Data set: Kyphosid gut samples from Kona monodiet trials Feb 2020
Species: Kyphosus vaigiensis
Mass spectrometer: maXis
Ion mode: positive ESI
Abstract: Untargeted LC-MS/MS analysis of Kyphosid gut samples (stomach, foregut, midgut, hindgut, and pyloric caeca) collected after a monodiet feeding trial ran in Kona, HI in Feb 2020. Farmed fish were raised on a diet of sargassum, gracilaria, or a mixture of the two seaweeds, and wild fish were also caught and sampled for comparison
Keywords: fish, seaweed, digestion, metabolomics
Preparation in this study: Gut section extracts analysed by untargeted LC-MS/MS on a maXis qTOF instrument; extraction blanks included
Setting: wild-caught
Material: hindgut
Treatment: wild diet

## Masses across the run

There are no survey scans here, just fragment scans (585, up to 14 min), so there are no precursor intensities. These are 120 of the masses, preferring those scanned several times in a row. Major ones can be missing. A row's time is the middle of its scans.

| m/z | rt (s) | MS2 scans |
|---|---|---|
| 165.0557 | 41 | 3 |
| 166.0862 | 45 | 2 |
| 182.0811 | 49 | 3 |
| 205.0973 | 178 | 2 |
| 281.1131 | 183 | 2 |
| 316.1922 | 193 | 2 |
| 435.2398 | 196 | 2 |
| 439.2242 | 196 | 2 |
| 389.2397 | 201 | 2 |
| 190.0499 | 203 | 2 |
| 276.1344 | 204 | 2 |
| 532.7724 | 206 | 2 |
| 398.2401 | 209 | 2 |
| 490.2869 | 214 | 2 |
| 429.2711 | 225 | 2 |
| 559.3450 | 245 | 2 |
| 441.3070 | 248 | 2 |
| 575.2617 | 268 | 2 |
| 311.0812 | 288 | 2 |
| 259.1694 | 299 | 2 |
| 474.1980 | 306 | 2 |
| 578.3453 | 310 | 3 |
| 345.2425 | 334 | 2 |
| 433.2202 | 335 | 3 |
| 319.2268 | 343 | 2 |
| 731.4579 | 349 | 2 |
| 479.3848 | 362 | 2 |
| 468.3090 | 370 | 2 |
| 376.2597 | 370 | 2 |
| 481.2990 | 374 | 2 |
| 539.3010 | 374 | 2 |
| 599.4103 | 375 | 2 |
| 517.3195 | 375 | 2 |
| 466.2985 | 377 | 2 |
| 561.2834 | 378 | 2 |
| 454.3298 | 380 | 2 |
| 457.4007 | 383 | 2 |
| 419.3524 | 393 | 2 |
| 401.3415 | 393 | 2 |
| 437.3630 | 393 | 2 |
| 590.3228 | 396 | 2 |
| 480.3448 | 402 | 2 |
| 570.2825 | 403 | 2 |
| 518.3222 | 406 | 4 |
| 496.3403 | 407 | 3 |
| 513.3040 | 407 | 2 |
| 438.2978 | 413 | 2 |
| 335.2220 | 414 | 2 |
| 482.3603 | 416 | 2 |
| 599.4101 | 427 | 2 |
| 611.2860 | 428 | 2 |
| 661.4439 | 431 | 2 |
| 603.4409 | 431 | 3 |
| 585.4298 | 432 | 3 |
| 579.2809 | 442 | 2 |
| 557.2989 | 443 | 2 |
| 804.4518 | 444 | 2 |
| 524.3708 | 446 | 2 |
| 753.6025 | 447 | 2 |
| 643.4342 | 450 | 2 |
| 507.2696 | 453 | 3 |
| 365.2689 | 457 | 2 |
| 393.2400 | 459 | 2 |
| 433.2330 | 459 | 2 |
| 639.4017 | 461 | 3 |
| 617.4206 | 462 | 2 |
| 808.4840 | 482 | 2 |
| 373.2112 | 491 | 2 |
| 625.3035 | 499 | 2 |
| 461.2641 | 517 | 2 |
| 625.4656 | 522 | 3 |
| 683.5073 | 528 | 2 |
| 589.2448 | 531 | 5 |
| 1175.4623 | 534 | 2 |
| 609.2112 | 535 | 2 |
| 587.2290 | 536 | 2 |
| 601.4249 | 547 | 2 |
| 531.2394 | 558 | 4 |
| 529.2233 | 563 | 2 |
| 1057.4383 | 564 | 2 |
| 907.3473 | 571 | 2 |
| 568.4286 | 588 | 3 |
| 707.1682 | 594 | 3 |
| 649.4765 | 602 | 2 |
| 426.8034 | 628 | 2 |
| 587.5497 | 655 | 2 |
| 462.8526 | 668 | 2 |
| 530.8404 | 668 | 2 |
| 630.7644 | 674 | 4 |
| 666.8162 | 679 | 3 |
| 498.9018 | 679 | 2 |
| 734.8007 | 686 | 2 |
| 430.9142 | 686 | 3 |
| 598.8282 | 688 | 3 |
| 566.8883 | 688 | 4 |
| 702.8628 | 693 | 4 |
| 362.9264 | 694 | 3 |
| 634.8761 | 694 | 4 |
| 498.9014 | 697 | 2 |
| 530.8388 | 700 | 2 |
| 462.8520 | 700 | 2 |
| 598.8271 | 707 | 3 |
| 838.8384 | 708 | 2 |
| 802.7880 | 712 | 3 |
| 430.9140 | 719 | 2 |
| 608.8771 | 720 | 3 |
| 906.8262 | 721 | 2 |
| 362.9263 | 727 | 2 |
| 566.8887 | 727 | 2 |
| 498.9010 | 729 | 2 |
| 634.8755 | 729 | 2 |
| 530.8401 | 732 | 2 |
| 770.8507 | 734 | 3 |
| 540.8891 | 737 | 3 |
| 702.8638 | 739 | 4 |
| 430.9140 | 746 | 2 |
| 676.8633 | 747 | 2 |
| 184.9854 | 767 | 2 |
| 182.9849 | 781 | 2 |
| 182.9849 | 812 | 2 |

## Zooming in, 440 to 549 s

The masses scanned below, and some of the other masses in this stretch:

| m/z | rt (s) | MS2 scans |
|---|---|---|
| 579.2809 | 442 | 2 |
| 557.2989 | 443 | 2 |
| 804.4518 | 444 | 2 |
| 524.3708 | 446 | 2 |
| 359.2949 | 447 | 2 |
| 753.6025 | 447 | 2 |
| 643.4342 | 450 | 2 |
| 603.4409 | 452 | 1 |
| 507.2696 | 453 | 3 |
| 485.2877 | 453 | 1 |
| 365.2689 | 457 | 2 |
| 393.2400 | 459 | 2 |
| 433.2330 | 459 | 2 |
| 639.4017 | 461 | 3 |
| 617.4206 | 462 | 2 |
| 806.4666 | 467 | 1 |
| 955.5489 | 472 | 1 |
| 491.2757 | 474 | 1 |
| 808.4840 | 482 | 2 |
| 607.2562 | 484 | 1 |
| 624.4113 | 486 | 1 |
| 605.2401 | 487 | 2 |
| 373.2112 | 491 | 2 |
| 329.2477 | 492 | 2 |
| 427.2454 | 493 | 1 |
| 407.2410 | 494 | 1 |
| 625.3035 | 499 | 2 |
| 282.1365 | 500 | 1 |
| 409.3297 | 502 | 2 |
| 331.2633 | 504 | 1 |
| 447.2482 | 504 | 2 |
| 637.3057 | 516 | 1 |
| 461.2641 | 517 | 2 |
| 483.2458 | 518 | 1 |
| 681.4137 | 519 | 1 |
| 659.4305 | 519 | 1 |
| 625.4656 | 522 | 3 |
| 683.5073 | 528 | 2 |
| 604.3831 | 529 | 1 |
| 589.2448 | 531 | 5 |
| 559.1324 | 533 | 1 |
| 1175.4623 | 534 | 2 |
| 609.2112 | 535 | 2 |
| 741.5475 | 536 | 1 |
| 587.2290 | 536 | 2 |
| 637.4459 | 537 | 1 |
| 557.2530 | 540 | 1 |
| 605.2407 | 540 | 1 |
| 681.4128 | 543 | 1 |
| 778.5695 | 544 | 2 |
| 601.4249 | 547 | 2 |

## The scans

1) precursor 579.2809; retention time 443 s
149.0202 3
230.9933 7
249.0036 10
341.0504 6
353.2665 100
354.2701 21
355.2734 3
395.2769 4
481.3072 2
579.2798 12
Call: Likely the lipid SQMG 16:0 (C25H48O11S, [M+Na]+).
Peak assignments: 579.2798 C25H48NaO11S+ (precursor); 353.2665 C19H38NaO4+; 341.0504 C9H18NaO10S+

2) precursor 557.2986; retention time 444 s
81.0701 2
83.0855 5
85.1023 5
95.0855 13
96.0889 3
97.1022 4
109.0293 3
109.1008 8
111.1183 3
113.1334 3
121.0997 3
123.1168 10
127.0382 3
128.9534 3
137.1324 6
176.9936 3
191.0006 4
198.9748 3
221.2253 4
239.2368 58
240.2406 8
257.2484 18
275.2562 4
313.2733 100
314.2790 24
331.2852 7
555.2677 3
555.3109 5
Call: Elutes with scan 1, and together they fit one molecule, C25H48O11S, as [M+Na]+ there and [M+H]+ here. A weak lead: SQMG 16:0, C25H48O11S, [M+H]+.
Peak assignments: 331.2852 C19H39O4+; 313.2733 C19H37O3+; 257.2484 C16H33O2+; 239.2368 C16H31O+; 137.1324 C10H17+; 123.1168 C9H15+; 109.1008 C8H13+; 97.1022 C7H13+; 95.0855 C7H11+; 83.0855 C6H11+

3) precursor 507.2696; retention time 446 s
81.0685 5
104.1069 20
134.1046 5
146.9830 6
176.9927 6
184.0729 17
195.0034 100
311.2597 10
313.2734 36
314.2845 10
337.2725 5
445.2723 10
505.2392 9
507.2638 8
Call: Likely the lipid LPG 16:0 (C22H45O9P, [M+Na]+).
Peak assignments: 507.2638 C22H45NaO9P+ (precursor); 337.2725 C19H38NaO3+; 313.2734 C19H37O3+; 195.0034 C3H9NaO6P+; 176.9927 C3H7NaO5P+

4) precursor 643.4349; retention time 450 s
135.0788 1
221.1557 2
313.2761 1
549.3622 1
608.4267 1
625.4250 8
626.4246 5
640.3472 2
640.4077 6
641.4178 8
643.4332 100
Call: Ion formula C40H60NaO5+; adduct and structure open. A better scan would help confirm this.

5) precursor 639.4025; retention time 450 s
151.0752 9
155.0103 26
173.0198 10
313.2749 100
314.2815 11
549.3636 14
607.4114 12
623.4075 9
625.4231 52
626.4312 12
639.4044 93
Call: Ion C40H56NaO5+, likely [M+Na]+ of C40H56O5; structure open. A better scan would help confirm this.
Structure candidates for C40H56O5 [M+Na]+, most likely first: 26% Fucoxanthinol, CC(C=C=C1C(C)(C)CC(O)CC1(C)O)=CC=CC(C)=CC=CC=C(C)C=CC=C(C)C(=O)CC12OC1(C)CC(O)CC2(C)C; 3% Allenicmytiloxanthin, CC(C=C=C1C(C)(C)CC(O)CC1(C)O)=CC=CC(C)=CC=CC=C(C)C=CC=C(C)C(O)=CC(=O)C1(C)CC(O)CC1(C)C; 71% none of these
Peak assignments: 639.4044 C40H56NaO5+ (precursor); 313.2749 C19H37O3+; 151.0752 C9H11O2+

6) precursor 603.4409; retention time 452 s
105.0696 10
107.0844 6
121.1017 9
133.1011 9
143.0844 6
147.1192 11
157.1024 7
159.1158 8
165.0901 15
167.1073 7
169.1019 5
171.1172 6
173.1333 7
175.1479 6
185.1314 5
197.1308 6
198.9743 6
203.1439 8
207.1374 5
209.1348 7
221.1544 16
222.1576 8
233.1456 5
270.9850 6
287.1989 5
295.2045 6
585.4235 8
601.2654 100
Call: Tentative composition C40H59O4+. Some main peaks are unassigned, so the spectrum may be mixed.

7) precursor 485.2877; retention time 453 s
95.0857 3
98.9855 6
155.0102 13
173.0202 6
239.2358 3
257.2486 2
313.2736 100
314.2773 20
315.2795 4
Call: Appears at about the same time as scan 3, and the two masses fit one molecule, C22H45O9P, as [M+Na]+ there and [M+H]+ here. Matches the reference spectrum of LPG 16:0: C22H45O9P, ion [M+H]+.
Peak assignments: 313.2736 C19H37O3+; 257.2486 C16H33O2+; 173.0202 C3H10O6P+; 155.0102 C3H8O5P+

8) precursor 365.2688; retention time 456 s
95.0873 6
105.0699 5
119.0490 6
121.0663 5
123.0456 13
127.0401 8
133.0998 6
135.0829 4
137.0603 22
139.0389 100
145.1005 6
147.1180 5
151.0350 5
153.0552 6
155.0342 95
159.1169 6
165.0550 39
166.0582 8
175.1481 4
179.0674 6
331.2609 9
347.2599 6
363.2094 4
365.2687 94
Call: Tentatively 1-(2,4,6-trihydroxyphenyl)hexadecan-1-one, CCCCCCCCCCCCCCCC(=O)c1c(O)cc(O)cc1O or a related isomer (C22H36O4, [M+H]+). Likely class: Organooxygen compounds.
Structure candidates for C22H36O4 [M+H]+, most likely first: 41% 1-(2,4,6-trihydroxyphenyl)hexadecan-1-one, CCCCCCCCCCCCCCCC(=O)c1c(O)cc(O)cc1O; 19% 1-(2,3,4-trihydroxyphenyl)hexadecan-1-one, CCCCCCCCCCCCCCCC(=O)c1ccc(O)c(O)c1O; 40% none of these
Peak assignments: 365.2687 C22H37O4+ (precursor); 175.1481 C13H19+; 165.0550 C9H9O3+; 159.1169 C12H15+; 155.0342 C7H7O4+; 153.0552 C8H9O3+; 147.1180 C11H15+; 145.1005 C11H13+; 139.0389 C7H7O3+; 137.0603 C8H9O2+; 119.0490 C8H7O+; 105.0699 C8H9+

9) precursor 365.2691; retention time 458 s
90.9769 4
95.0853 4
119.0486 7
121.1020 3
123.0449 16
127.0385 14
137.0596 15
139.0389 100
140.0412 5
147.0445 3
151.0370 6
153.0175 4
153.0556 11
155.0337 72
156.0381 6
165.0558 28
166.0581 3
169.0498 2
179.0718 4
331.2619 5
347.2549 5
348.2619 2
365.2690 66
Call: Tentatively 1-(2,4,6-trihydroxyphenyl)hexadecan-1-one, CCCCCCCCCCCCCCCC(=O)c1c(O)cc(O)cc1O or a related isomer (C22H36O4, [M+H]+). Likely class: Organooxygen compounds.
Structure candidates for C22H36O4 [M+H]+, most likely first: 42% 1-(2,4,6-trihydroxyphenyl)hexadecan-1-one, CCCCCCCCCCCCCCCC(=O)c1c(O)cc(O)cc1O; 19% 1-(2,3,4-trihydroxyphenyl)hexadecan-1-one, CCCCCCCCCCCCCCCC(=O)c1ccc(O)c(O)c1O; 39% none of these
Peak assignments: 365.2690 C22H37O4+ (precursor); 155.0337 C7H7O4+; 153.0556 C8H9O3+; 139.0389 C7H7O3+; 137.0596 C8H9O2+; 127.0385 C6H7O3+; 123.0449 C7H7O2+; 119.0486 C8H7O+

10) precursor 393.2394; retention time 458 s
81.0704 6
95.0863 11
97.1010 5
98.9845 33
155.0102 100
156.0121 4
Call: Ion formula C19H38O6P+; adduct and structure open. Likely class: Glycerophospholipids.
Peak assignments: 155.0102 C3H8O5P+; 98.9845 H4O4P+; 97.1010 C7H13+; 95.0863 C7H11+; 81.0704 C6H9+

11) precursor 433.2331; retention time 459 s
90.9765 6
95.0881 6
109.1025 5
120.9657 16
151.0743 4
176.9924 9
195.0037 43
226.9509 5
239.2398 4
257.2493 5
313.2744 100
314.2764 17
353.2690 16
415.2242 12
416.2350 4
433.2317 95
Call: Ion formula C19H39NaO7P+; adduct and structure open.

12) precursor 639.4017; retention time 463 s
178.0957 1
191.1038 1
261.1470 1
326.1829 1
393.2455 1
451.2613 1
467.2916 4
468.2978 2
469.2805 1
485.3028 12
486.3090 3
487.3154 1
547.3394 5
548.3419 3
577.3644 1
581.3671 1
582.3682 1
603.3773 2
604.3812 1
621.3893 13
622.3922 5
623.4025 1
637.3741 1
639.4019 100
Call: Ion C40H56NaO5+, likely [M+Na]+ of C40H56O5; structure open.

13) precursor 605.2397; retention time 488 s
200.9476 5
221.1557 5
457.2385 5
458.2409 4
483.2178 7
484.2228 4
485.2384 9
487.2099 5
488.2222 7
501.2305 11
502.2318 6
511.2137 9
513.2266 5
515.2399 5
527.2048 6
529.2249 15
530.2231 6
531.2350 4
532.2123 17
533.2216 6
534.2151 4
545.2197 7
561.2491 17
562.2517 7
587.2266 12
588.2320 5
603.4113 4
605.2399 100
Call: Ion C35H33N4O6+, likely [M+H]+ of C35H32N4O6; structure open.

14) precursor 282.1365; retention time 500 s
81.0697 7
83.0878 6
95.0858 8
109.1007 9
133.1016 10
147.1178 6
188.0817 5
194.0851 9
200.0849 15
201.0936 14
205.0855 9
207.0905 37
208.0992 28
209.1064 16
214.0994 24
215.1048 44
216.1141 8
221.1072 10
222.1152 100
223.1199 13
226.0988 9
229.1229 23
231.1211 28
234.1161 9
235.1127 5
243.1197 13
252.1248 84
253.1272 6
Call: Mass differences fit C2H4O2 to 222.1152. Fragments with one fitting formula: 133.1016 C10H13+, 95.0858 C7H11+, 81.0697 C6H9+.

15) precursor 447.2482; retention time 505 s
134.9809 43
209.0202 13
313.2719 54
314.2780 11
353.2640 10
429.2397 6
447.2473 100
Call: Tentative composition C20H41NaO7P+. A better scan would help confirm this.

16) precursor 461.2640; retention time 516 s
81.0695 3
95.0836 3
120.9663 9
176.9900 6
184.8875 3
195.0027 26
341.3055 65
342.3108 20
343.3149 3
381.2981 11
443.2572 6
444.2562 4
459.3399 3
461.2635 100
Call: Ion formula C21H43NaO7P+; adduct and structure open.

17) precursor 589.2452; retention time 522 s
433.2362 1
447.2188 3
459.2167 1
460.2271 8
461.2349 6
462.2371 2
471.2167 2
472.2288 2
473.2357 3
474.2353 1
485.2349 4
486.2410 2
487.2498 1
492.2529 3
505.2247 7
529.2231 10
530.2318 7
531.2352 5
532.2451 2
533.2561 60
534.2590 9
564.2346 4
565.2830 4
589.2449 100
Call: Ion C35H33N4O5+, likely [M+H]+ of C35H32N4O5; structure open. A better scan would help confirm this.
Structure candidates for C35H32N4O5 [M+H]+, most likely first: 28% C=Cc1c(C)c2cc3nc(c4c5[nH]c(cc6nc(cc1[nH]2)C(C)=C6CC)c(C)c5C(=O)C4C(=O)OC)C(C=CC(=O)O)=C3C; 72% none of these
Peak assignments: 589.2449 C35H33N4O5+ (precursor); 533.2561 C33H33N4O3+ (C2O2 lost); 529.2231 C33H29N4O3+ (C2H4O2 lost); 505.2247 C31H29N4O3+ (C4H4O2 lost); 485.2349 C32H29N4O+; 461.2349 C30H29N4O+; 460.2271 C32H30NO2+; 447.2188 C29H27N4O+

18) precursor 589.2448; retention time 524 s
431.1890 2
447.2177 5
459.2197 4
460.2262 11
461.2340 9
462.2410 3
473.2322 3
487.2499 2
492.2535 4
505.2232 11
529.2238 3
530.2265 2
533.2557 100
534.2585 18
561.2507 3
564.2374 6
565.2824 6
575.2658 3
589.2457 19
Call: Ion C35H33N4O5+, likely [M+H]+ of C35H32N4O5; structure open. A better scan would help confirm this.
Structure candidates for C35H32N4O5 [M+H]+, most likely first: 28% C=Cc1c(C)c2cc3nc(c4c5[nH]c(cc6nc(cc1[nH]2)C(C)=C6CC)c(C)c5C(=O)C4C(=O)OC)C(C=CC(=O)O)=C3C; 72% none of these
Peak assignments: 589.2457 C35H33N4O5+ (precursor); 533.2557 C33H33N4O3+ (C2O2 lost); 505.2232 C31H29N4O3+ (C4H4O2 lost)

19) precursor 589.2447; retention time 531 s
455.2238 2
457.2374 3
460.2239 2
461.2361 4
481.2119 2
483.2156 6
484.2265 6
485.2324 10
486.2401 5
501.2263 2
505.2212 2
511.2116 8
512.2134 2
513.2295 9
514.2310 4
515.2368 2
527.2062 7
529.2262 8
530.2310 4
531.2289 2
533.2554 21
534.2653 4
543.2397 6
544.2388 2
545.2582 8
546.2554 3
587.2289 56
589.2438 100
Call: Ion C35H33N4O5+, likely [M+H]+ of C35H32N4O5; structure open.

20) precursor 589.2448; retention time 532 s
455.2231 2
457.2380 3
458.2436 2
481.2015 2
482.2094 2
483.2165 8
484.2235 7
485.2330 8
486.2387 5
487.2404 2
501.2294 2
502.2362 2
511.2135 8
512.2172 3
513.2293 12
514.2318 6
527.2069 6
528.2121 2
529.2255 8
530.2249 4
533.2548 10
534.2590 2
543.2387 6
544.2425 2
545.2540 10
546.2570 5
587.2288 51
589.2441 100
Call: Tentative composition C35H33N4O5+.

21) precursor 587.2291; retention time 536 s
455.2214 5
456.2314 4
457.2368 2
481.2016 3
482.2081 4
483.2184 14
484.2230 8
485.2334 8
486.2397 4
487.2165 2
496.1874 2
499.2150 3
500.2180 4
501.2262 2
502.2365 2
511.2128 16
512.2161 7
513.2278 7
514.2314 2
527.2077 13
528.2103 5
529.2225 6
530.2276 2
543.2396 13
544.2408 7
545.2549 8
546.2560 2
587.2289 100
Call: Mass differences fit CO2 to 543.2396, C2H4O2 to 527.2077, C2H2O3 to 513.2278.

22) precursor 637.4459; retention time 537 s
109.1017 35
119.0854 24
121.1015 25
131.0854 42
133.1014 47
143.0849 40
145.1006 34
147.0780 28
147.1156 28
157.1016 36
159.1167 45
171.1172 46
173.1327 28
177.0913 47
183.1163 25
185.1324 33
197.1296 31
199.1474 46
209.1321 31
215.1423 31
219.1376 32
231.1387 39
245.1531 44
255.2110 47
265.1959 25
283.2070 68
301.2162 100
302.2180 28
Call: Tentative composition C40H61O6+.
Peak assignments: 301.2162 C20H29O2+; 283.2070 C20H27O+; 265.1959 C20H25+; 255.2110 C19H27+; 245.1531 C16H21O2+; 231.1387 C15H19O2+; 219.1376 C14H19O2+; 209.1321 C16H17+; 199.1474 C15H19+; 185.1324 C14H17+; 183.1163 C14H15+; 177.0913 C11H13O2+; 173.1327 C13H17+; 171.1172 C13H15+; 159.1167 C12H15+; 157.1016 C12H13+; 145.1006 C11H13+; 143.0849 C11H11+; 133.1014 C10H13+; 131.0854 C10H11+; 121.1015 C9H13+; 119.0854 C9H11+; 109.1017 C8H13+

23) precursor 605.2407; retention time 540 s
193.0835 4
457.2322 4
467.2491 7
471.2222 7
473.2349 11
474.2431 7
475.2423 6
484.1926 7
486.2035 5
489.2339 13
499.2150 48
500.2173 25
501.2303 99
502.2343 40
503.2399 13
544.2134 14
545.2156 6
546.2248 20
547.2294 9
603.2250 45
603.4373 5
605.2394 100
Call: Tentative composition C35H33N4O6+.
Structure candidates for C35H32N4O6 [M+H]+, most likely first: 42% C=Cc1c(C)c2cc3nc(c4c5[nH]c(cc6nc(cc1[nH]2)C(C)=C6CC)c(C)c5C(=O)C4(O)C(=O)OC)C(C=CC(=O)O)=C3C; 58% none of these
Peak assignments: 605.2394 C35H33N4O6+ (precursor); 546.2248 C33H30N4O4+•; 500.2173 C29H30N3O5+; 486.2035 C28H28N3O5+; 484.1926 C33H26NO3+; 474.2431 C33H32NO2+; 473.2349 C31H29N4O+; 467.2491 C34H31N2+

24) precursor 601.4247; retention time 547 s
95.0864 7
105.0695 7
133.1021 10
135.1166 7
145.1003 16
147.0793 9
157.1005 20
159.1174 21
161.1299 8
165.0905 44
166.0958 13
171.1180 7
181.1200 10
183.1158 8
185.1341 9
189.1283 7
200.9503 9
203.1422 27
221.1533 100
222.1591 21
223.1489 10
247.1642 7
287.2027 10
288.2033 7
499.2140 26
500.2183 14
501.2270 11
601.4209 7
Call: Tentative composition C40H57O4+. A better scan would help confirm this.
Peak assignments: 601.4209 C40H57O4+ (precursor); 223.1489 C17H19+; 221.1533 C14H21O2+; 189.1283 C13H17O+; 171.1180 C13H15+; 165.0905 C10H13O2+; 159.1174 C12H15+; 157.1005 C12H13+; 135.1166 C10H15+; 133.1021 C10H13+; 105.0695 C8H9+; 95.0864 C7H11+

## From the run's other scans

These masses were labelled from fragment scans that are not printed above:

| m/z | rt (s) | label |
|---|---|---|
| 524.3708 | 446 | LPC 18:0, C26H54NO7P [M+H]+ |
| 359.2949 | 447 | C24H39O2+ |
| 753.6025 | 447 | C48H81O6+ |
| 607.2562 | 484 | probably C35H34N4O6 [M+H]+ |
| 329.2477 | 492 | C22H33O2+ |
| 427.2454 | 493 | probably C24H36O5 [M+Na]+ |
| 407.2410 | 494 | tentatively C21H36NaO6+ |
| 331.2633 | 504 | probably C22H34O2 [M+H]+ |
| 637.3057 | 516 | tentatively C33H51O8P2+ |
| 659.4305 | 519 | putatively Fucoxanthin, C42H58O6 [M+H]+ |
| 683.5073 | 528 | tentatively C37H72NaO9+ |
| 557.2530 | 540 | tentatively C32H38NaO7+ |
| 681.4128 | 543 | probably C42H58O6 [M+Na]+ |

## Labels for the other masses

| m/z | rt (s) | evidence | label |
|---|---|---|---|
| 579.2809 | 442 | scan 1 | likely SQMG 16:0, C25H48O11S [M+Na]+ |
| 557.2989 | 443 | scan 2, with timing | probably [M+H]+ of the molecule that gives 579.2809 (likely SQMG 16:0) |
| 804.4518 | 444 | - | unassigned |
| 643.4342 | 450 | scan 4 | probably C40H60NaO5+ |
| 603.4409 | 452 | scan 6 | tentatively C40H59O4+ (the spectrum may be mixed) |
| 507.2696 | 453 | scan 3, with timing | probably [M+Na]+ of the molecule that gives 485.2877 (putatively LPG 16:0) |
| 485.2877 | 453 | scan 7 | putatively LPG 16:0, C22H45O9P [M+H]+ |
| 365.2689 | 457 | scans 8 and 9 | tentatively 1-(2,4,6-trihydroxyphenyl)hexadecan-1-one or an isomer, C22H36O4 [M+H]+ |
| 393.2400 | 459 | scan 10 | C19H38O6P+ |
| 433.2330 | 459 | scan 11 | probably C19H39NaO7P+ |
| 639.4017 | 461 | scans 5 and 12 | probably C40H56O5 [M+Na]+ |
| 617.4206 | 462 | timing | probably [M+H]+ of the molecule that gives 639.4017 (C40H56O5) |
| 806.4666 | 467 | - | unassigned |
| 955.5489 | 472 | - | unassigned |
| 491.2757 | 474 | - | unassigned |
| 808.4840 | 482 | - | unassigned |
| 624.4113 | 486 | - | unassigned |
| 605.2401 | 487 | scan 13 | probably C35H32N4O6 [M+H]+ |
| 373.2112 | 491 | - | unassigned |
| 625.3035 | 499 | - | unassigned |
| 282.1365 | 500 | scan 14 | unassigned |
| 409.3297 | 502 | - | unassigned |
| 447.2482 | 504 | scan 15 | tentatively C20H41NaO7P+ |
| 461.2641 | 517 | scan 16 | probably C21H43NaO7P+ |
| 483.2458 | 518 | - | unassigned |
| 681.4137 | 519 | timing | probably [M+Na]+ of the molecule that gives 659.4305 (putatively Fucoxanthin) |
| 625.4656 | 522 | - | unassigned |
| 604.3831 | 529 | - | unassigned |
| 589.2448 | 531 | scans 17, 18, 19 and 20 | probably C35H32N4O5 [M+H]+ |
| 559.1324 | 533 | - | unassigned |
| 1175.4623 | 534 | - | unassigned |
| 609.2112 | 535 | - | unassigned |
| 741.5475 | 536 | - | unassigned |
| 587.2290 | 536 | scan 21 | unassigned |
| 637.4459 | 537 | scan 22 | tentatively C40H61O6+ |
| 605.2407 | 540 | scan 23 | tentatively C35H33N4O6+ |
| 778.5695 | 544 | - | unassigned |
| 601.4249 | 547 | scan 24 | tentatively C40H57O4+ |

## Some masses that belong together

- At 442 s, 2 masses probably come from one molecule, likely SQMG 16:0 (C25H48O11S): 579.2809 [M+Na]+ and 557.2989 [M+H]+.
- At 453 s, 2 masses probably come from one molecule, putatively LPG 16:0 (C22H45O9P): 485.2877 [M+H]+ and 507.2696 [M+Na]+.
- At 461 s, 2 masses probably come from one molecule, C40H56O5: 639.4017 [M+Na]+ and 617.4206 [M+H]+.
- At 519 s, 2 masses probably come from one molecule, putatively Fucoxanthin (C42H58O6): 659.4305 [M+H]+ and 681.4137 [M+Na]+.